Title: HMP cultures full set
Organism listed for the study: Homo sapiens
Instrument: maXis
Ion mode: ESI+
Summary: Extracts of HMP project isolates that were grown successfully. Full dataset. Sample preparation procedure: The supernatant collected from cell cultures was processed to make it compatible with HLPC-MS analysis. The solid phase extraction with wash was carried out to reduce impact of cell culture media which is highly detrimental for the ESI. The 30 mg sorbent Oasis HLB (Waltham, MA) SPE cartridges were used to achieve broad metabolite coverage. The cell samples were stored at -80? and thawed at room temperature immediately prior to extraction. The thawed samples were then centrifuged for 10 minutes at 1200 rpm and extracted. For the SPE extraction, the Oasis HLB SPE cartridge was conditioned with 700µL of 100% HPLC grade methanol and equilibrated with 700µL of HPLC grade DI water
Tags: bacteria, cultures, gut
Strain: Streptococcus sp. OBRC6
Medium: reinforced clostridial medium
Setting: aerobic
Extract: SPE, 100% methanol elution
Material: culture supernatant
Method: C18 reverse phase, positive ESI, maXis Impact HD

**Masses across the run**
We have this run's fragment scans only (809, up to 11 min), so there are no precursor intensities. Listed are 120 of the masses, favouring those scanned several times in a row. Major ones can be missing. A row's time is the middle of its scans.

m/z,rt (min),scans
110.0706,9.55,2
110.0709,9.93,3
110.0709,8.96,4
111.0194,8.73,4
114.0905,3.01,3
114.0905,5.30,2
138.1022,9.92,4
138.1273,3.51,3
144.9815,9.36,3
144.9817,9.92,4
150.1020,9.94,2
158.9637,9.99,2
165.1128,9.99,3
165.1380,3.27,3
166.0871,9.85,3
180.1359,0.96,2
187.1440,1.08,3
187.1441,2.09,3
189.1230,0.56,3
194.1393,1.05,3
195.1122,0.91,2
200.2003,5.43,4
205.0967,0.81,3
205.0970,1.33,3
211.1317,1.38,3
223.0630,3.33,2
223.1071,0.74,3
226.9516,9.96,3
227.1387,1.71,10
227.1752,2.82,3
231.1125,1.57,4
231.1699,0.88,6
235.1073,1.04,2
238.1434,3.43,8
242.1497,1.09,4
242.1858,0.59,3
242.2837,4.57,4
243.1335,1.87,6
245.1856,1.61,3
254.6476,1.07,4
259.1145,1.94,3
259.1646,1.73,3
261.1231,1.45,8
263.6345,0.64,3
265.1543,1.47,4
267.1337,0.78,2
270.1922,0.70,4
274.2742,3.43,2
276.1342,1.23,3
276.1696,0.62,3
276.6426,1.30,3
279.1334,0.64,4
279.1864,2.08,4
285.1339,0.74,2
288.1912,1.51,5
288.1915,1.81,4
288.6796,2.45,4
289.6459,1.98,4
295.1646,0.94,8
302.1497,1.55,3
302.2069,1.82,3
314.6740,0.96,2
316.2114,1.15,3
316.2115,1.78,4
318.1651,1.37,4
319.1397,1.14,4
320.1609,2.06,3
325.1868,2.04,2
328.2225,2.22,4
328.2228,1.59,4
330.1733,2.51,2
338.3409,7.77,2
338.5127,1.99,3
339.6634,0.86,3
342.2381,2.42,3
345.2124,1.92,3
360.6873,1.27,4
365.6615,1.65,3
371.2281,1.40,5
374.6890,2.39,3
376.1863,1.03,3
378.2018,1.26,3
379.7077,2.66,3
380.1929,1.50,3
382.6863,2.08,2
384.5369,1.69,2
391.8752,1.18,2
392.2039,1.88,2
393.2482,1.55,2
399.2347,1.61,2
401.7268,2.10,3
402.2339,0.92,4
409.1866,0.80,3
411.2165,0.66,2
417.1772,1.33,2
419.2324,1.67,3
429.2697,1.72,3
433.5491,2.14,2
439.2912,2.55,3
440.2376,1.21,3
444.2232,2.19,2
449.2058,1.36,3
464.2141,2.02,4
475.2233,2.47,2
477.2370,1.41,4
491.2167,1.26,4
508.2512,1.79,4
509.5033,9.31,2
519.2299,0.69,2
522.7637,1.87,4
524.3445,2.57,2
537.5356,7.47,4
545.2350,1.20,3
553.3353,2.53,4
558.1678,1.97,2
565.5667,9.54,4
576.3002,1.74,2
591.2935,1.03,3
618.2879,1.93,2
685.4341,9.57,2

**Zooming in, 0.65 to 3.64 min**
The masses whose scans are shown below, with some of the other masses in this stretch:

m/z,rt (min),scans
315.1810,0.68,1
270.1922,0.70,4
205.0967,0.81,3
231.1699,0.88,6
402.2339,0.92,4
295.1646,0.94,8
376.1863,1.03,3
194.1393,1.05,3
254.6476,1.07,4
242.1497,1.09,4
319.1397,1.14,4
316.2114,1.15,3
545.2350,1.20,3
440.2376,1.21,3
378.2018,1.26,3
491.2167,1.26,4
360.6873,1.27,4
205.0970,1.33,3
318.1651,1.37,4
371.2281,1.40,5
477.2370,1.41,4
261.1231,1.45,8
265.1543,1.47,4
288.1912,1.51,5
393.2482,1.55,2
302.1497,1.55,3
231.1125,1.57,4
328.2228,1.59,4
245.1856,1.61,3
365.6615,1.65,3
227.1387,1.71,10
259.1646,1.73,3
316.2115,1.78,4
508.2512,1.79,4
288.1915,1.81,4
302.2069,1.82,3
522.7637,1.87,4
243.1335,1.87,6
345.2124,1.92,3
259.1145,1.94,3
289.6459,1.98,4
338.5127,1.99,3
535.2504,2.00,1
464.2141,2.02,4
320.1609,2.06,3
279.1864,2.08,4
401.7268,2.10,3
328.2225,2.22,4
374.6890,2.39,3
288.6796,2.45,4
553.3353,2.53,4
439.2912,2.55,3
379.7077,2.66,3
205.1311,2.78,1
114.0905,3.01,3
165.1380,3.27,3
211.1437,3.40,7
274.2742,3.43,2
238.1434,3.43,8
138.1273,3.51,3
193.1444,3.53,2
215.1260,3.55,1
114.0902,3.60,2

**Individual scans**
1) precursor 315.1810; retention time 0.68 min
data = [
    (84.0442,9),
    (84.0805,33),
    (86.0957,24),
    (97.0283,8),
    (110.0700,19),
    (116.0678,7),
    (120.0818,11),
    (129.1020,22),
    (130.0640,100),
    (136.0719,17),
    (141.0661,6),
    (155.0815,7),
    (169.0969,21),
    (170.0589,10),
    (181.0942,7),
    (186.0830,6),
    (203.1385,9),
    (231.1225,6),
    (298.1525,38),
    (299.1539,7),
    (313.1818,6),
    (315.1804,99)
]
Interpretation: Best ion formula, uncertain: C17H23N4O2+. Confidence 0.55.
Peak formulas, by exact mass: 84.0442: C4H6NO+; 84.0805: C5H10N+; 86.0957: C5H12N+; 97.0283: C5H5O2+; 110.0700: C5H8N3+; 130.0640: C9H8N+; 141.0661: C6H9N2O2+; 155.0815: C7H11N2O2+; 169.0969: C8H13N2O2+; 170.0589: C11H8NO+; 231.1225: C12H15N4O+; 298.1525: C17H20N3O2+; 315.1804: precursor

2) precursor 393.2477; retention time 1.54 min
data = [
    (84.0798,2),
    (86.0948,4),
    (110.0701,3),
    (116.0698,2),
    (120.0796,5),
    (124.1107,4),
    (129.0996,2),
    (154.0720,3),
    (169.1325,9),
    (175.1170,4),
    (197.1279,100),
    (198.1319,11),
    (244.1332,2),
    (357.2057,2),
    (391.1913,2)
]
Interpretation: The ion is C20H33N4O4+. Confidence 0.96.
Peak formulas, by exact mass: 124.1107: C8H14N+; 169.1325: C9H17N2O+; 197.1279: C10H17N2O2+

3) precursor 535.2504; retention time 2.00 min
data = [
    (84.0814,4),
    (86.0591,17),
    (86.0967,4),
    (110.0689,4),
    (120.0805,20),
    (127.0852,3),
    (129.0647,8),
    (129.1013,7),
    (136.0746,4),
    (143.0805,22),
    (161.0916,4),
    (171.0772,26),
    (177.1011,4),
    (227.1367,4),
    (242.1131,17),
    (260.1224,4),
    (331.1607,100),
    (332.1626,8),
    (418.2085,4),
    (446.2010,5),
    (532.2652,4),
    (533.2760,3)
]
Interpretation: C24H35N6O8+; most likely C24H34N6O8 as [M+H]+. No structure assigned. Confidence 0.94. Likely class: Carboxylic acids and derivatives.
Peak formulas, by exact mass: 84.0814: C5H10N+; 86.0591: C4H8NO+; 86.0967: C5H12N+; 129.0647: C5H9N2O2+; 143.0805: C6H11N2O2+; 171.0772: C10H9N3+•; 242.1131: C10H16N3O4+; 446.2010: C21H28N5O6+

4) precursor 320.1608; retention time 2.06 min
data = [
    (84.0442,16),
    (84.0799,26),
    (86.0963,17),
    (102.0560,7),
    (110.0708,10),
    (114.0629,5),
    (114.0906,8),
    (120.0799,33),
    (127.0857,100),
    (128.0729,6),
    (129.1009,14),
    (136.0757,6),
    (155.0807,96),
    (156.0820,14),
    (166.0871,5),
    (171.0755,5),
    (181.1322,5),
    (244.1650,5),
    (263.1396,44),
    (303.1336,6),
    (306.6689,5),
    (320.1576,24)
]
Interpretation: C16H22N3O4+; most likely C16H21N3O4 as [M+H]+. No structure assigned. Confidence 0.94.
Structure candidates for C16H21N3O4 [M+H]+, most likely first: Gly-Phe-Pro, NCC(=O)NC(Cc1ccccc1)C(=O)N1CCCC1C(=O)O, p=0.09; Gly-Pro-Phe, NCC(=O)N1CCCC1C(=O)NC(Cc1ccccc1)C(=O)O, p=0.09; other, p=0.82
Peak formulas, by exact mass: 84.0442: C4H6NO+; 84.0799: C5H10N+; 86.0963: C5H12N+; 110.0708: C5H8N3+; 114.0906: C6H12NO+; 127.0857: C6H11N2O+; 136.0757: C8H10NO+; 155.0807: C7H11N2O2+; 171.0755: C7H11N2O3+; 181.1322: C10H17N2O+; 303.1336: C16H19N2O4+; 320.1576: precursor

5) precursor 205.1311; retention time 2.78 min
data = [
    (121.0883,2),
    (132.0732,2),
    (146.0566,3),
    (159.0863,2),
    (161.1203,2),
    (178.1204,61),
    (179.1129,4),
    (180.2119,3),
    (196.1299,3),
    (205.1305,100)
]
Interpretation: The ion is C10H18N2NaO+. Confidence 0.94.
Peak formulas, by exact mass: 146.0566: C7H9NNaO+; 178.1204: C9H17NNaO+; 205.1305: precursor

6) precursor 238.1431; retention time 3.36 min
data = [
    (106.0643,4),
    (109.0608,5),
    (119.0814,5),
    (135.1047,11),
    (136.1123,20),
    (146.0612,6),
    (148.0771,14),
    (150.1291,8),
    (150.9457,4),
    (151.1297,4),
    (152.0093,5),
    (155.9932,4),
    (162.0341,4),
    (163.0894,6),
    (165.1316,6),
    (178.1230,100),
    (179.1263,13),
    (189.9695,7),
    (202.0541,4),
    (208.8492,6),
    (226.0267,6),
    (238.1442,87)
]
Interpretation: The ion is C13H20NO3+. This scan alone may not settle the call.

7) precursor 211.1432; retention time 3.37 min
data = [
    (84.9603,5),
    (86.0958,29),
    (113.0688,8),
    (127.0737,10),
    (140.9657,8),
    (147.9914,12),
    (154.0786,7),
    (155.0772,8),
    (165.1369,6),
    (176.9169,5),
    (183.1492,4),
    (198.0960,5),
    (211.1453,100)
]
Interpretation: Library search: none. Formula: undetermined. Losses from the precursor: CH2O2 to 165.1369. Low-mass fragments fit 86.0958 C5H12N+. Often a marker: 86.0958 (leucine or isoleucine immonium); isomers are possible.

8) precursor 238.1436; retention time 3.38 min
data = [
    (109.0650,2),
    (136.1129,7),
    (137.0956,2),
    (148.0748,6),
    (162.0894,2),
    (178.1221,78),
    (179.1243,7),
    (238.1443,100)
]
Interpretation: C13H20NO3+; most likely C13H19NO3 as [M+H]+. No structure assigned. Confidence 0.85.
Peak formulas, by exact mass: 148.0748: C9H10NO+; 178.1221: C11H16NO+; 238.1443: precursor

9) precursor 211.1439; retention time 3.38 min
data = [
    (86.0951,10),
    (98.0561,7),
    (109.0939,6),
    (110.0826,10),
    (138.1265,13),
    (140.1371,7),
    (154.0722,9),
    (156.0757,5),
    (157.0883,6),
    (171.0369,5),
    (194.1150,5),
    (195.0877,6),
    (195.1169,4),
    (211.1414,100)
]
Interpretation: [M+H]+ of C11H18N2O2; a weak lead is Cyclo(proline-leucine), CC(C)CC1NC(=O)C2CCCN2C1=O or something close to it. Confidence 0.53. Likely class: Carboxylic acids and derivatives.
Structure candidates for C11H18N2O2 [M+H]+, most likely first: Cyclo(proline-leucine), CC(C)CC1NC(=O)C2CCCN2C1=O, p=0.26; CCCCC1NC(=O)C2CCCN2C1=O, p=0.08; other, p=0.66
Peak formulas, by exact mass: 86.0951: C5H12N+; 138.1265: C9H16N+; 154.0722: C7H10N2O2+•; 157.0883: C11H11N+•; 194.1150: C11H16NO2+; 211.1414: precursor

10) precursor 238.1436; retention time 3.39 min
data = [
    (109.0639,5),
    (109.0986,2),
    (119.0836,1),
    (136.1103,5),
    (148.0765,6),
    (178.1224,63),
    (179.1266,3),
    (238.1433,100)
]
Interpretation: C13H20NO3+; most likely C13H19NO3 as [M+H]+. No structure assigned. Confidence 0.86.
Peak formulas, by exact mass: 109.0639: C7H9O+; 136.1103: C9H14N+; 178.1224: C11H16NO+; 238.1433: precursor

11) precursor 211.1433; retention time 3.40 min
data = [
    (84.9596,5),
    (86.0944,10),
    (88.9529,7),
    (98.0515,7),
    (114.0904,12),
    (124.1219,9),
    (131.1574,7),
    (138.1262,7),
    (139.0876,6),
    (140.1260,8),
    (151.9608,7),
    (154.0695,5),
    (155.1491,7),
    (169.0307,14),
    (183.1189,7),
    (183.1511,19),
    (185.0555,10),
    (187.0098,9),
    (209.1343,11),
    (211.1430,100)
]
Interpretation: Best ion formula, uncertain: C11H19N2O2+.

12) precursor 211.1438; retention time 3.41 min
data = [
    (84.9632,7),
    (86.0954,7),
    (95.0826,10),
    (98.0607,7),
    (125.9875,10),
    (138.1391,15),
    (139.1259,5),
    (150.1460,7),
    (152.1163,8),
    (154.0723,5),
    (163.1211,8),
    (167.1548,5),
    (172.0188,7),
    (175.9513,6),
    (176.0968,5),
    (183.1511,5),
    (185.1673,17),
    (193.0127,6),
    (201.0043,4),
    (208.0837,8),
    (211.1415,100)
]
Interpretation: Best ion formula, uncertain: C11H19N2O2+.

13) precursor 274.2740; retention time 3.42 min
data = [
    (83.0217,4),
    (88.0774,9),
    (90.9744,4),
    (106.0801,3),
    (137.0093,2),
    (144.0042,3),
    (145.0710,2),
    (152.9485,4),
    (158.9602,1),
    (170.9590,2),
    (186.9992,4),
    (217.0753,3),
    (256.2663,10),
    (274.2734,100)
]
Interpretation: Best ion formula, uncertain: C16H36NO2+.

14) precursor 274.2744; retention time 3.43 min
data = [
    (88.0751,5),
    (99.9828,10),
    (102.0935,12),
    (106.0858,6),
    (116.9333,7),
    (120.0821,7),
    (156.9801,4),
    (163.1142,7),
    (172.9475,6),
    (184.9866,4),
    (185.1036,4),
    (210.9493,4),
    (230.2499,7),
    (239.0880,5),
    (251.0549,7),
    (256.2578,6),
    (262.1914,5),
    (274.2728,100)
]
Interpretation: Best ion formula, uncertain: C16H36NO2+.

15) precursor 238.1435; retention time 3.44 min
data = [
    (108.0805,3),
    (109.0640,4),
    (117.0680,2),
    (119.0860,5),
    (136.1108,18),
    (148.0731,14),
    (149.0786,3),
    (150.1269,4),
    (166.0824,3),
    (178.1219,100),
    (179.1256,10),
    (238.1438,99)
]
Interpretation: C13H20NO3+; most likely C13H19NO3 as [M+H]+. No structure assigned. Confidence 0.88.
Peak formulas, by exact mass: 119.0860: C9H11+; 136.1108: C9H14N+; 178.1219: C11H16NO+; 238.1438: precursor

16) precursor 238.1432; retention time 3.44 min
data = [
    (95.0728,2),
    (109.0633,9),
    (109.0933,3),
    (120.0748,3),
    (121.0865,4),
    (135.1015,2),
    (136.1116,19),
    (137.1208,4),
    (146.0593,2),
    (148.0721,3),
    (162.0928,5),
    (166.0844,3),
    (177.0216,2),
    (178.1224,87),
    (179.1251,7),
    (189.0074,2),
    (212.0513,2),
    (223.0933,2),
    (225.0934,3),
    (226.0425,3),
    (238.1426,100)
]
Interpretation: C13H20NO3+; most likely C13H19NO3 as [M+H]+. No structure assigned. This scan alone may not settle the call. Confidence 0.83.
Peak formulas, by exact mass: 109.0633: C7H9O+; 136.1116: C9H14N+; 178.1224: C11H16NO+; 238.1426: precursor

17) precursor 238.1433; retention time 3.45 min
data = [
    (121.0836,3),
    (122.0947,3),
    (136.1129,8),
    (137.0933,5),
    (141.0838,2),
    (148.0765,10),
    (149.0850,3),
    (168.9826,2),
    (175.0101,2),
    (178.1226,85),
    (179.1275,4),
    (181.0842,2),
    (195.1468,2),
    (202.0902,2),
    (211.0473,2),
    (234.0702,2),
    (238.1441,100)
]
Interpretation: C13H20NO3+; most likely C13H19NO3 as [M+H]+. No structure assigned. This scan alone may not settle the call. Confidence 0.83.
Peak formulas, by exact mass: 178.1226: C11H16NO+; 238.1441: precursor

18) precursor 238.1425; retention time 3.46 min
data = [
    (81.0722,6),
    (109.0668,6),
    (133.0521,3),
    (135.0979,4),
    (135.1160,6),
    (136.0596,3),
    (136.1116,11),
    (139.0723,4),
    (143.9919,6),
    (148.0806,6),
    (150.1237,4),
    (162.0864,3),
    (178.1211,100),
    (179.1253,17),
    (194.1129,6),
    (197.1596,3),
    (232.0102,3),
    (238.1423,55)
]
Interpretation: C13H20NO3+; most likely C13H19NO3 as [M+H]+. No structure assigned. This scan alone may not settle the call. Confidence 0.83.
Peak formulas, by exact mass: 135.1160: C10H15+; 136.1116: C9H14N+; 178.1211: C11H16NO+; 238.1423: precursor

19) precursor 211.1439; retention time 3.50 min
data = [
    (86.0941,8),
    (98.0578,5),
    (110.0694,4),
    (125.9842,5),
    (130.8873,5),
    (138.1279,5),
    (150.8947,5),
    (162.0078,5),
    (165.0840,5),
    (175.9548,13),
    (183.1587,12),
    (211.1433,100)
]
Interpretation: Best ion formula, uncertain: C11H19N2O2+.

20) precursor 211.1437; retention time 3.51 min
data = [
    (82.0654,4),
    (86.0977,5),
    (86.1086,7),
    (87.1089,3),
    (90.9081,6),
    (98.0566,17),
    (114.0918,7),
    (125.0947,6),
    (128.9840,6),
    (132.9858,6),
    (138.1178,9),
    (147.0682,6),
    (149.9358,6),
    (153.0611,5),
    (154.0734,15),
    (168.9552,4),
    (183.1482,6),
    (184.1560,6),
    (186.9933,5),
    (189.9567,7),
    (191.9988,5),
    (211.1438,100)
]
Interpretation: Best ion formula, uncertain: C11H19N2O2+.

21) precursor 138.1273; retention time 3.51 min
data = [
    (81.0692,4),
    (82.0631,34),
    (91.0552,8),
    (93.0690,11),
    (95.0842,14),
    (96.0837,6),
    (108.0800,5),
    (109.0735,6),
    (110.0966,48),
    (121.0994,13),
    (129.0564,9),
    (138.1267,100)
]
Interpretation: C9H16N+; most likely C9H15N as [M+H]+. No structure assigned. This scan alone may not settle the call. Confidence 0.85.
Peak formulas, by exact mass: 81.0692: C6H9+; 93.0690: C7H9+; 95.0842: C7H11+; 108.0800: C7H10N+; 110.0966: C7H12N+; 121.0994: C9H13+; 138.1267: precursor

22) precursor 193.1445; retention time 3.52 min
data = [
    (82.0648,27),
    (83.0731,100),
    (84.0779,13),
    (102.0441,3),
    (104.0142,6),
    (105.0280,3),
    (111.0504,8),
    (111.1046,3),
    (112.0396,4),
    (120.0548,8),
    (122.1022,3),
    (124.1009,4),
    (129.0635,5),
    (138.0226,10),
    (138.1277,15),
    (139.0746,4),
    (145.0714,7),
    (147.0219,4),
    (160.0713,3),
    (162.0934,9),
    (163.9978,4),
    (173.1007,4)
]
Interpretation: C10H17N4+; most likely C10H16N4 as [M+H]+. No structure assigned. This scan alone may not settle the call. Confidence 0.71.
Peak formulas, by exact mass: 82.0648: C5H8N+; 120.0548: C6H6N3+; 138.1277: C9H16N+

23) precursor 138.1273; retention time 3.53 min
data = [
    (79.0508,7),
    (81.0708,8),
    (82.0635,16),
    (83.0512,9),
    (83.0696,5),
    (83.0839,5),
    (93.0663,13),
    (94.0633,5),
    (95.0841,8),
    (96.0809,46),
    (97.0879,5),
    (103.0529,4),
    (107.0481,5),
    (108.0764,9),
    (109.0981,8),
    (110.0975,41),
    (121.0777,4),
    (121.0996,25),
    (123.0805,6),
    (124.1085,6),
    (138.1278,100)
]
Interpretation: The ion is C9H16N+. This scan alone may not settle the call.

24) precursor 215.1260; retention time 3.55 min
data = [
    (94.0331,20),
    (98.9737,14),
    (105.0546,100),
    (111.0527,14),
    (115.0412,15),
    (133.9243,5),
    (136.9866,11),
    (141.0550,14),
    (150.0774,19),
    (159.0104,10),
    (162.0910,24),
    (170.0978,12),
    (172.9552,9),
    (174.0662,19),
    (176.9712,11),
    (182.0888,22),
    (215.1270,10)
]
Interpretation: Elutes with scan 22, and together they fit one molecule, C10H16N4, as [M+H]+ there and [M+Na]+ here. So this ion is probably C10H16N4Na+.

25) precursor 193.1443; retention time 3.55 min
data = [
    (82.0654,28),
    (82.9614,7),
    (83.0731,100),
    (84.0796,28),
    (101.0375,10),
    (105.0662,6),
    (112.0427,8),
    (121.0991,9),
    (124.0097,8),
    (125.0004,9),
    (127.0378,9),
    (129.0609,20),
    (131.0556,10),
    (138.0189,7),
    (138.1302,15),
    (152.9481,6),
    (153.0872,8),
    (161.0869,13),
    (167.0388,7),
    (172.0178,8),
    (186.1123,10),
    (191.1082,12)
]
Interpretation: C10H17N4+; most likely C10H16N4 as [M+H]+. No structure assigned. This scan alone may not settle the call. Confidence 0.71.
Peak formulas, by exact mass: 82.0654: C5H8N+; 84.0796: C5H10N+; 101.0375: C8H5+

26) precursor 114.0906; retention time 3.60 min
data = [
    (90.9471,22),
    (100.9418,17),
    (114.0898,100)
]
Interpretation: Likely inorganic or metal-containing ion. Confidence 0.80.

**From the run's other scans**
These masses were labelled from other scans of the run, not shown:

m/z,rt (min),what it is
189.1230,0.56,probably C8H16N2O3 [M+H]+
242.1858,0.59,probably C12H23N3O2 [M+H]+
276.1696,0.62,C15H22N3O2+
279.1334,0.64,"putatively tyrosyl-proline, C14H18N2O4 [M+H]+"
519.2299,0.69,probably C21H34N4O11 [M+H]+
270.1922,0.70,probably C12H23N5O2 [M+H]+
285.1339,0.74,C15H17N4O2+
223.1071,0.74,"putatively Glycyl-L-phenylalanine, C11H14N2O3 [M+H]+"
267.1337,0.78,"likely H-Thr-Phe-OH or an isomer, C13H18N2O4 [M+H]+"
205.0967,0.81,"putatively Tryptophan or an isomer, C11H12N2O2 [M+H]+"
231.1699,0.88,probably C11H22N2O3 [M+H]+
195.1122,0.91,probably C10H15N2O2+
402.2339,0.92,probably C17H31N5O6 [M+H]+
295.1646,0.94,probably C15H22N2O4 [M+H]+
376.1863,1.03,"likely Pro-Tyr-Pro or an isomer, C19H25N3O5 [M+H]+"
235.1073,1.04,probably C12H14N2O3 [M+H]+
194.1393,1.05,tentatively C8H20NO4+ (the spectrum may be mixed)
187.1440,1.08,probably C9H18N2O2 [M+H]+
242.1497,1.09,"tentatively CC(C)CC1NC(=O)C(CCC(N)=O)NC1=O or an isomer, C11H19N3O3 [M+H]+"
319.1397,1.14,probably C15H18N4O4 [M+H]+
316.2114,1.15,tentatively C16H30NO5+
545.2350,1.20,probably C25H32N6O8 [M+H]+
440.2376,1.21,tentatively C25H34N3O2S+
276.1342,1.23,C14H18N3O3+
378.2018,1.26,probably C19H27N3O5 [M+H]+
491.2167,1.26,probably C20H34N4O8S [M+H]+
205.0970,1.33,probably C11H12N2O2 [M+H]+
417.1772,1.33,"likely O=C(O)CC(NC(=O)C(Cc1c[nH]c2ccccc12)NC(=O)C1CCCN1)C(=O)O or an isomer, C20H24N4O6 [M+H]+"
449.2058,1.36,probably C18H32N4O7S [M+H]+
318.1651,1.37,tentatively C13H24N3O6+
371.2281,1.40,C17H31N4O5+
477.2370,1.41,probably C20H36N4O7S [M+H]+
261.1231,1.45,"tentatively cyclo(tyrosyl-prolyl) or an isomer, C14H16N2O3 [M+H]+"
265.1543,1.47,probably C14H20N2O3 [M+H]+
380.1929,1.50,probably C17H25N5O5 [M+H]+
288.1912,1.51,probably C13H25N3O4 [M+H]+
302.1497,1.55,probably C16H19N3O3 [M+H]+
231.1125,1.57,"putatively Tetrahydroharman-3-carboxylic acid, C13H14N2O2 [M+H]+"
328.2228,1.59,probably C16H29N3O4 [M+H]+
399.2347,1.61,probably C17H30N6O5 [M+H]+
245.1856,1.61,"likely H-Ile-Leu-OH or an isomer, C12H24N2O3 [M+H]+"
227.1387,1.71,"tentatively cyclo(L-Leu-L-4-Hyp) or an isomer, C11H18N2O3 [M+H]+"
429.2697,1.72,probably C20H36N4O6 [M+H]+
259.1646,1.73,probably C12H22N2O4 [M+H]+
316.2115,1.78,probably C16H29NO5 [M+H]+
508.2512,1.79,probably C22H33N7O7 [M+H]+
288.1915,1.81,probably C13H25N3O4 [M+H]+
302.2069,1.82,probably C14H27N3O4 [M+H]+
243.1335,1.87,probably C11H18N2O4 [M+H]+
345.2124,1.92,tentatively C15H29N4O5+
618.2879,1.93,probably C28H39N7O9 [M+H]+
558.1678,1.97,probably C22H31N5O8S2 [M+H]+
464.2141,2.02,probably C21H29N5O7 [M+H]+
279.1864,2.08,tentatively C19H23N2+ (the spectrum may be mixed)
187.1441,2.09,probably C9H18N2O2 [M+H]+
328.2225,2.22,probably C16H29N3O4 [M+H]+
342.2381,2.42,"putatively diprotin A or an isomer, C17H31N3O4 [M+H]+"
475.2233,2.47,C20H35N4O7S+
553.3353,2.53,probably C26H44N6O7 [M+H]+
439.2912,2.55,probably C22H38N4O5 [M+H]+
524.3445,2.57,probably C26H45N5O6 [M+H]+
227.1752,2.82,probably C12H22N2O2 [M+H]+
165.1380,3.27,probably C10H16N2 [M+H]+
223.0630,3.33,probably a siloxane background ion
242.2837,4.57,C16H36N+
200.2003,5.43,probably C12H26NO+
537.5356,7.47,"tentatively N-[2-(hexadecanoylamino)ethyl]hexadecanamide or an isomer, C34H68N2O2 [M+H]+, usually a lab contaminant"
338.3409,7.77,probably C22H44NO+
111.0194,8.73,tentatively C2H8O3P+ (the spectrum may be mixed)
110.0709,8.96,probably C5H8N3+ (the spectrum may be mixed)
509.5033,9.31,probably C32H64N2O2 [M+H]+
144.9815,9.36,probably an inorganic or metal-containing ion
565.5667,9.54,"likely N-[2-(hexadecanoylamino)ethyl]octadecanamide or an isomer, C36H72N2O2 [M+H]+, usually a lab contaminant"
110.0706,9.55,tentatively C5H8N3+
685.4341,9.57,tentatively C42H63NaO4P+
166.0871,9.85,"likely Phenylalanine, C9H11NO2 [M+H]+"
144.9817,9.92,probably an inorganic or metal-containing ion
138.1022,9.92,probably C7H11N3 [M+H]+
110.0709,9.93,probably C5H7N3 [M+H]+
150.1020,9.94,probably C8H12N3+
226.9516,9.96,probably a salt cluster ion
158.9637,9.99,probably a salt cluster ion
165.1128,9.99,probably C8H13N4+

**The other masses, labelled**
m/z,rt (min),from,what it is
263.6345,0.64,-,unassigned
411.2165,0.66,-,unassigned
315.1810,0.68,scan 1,tentatively C17H23N4O2+
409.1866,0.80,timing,probably [2M+H]+ of the molecule that gives 205.0967 (putatively Tryptophan or an isomer)
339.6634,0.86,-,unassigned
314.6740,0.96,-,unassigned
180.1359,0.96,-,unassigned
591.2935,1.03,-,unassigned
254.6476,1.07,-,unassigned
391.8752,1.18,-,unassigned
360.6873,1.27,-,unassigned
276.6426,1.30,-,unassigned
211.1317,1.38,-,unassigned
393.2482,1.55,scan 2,C20H33N4O4+
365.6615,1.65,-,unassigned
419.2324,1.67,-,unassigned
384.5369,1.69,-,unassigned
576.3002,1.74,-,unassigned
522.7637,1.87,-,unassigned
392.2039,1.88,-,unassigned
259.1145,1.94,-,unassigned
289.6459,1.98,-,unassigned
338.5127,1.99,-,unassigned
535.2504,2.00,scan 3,probably C24H34N6O8 [M+H]+
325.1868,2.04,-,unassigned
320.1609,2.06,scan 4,probably C16H21N3O4 [M+H]+
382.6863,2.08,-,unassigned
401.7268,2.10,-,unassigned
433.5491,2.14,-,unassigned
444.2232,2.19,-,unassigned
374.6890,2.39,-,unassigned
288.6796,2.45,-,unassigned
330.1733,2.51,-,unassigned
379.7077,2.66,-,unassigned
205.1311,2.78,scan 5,C10H18N2NaO+
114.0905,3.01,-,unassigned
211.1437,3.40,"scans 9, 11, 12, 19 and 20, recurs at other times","tentatively Cyclo(proline-leucine) or an isomer, C11H18N2O2 [M+H]+ (perhaps background, or a peak's tail)"
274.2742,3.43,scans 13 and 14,tentatively C16H36NO2+
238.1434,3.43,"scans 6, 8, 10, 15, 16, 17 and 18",probably C13H19NO3 [M+H]+
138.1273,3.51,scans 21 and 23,probably C9H15N [M+H]+
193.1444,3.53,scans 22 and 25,probably C10H16N4 [M+H]+
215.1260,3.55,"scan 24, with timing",probably [M+Na]+ of the molecule that gives 193.1444 (C10H16N4)
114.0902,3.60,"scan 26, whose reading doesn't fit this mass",unassigned
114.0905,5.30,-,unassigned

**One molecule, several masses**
- At 0.81 min, 2 masses probably come from one molecule, putatively Tryptophan or an isomer (C11H12N2O2): 205.0967 [M+H]+ and 409.1866 [2M+H]+.
- At 3.53 min, 2 masses probably come from one molecule, C10H16N4: 193.1444 [M+H]+ and 215.1260 [M+Na]+.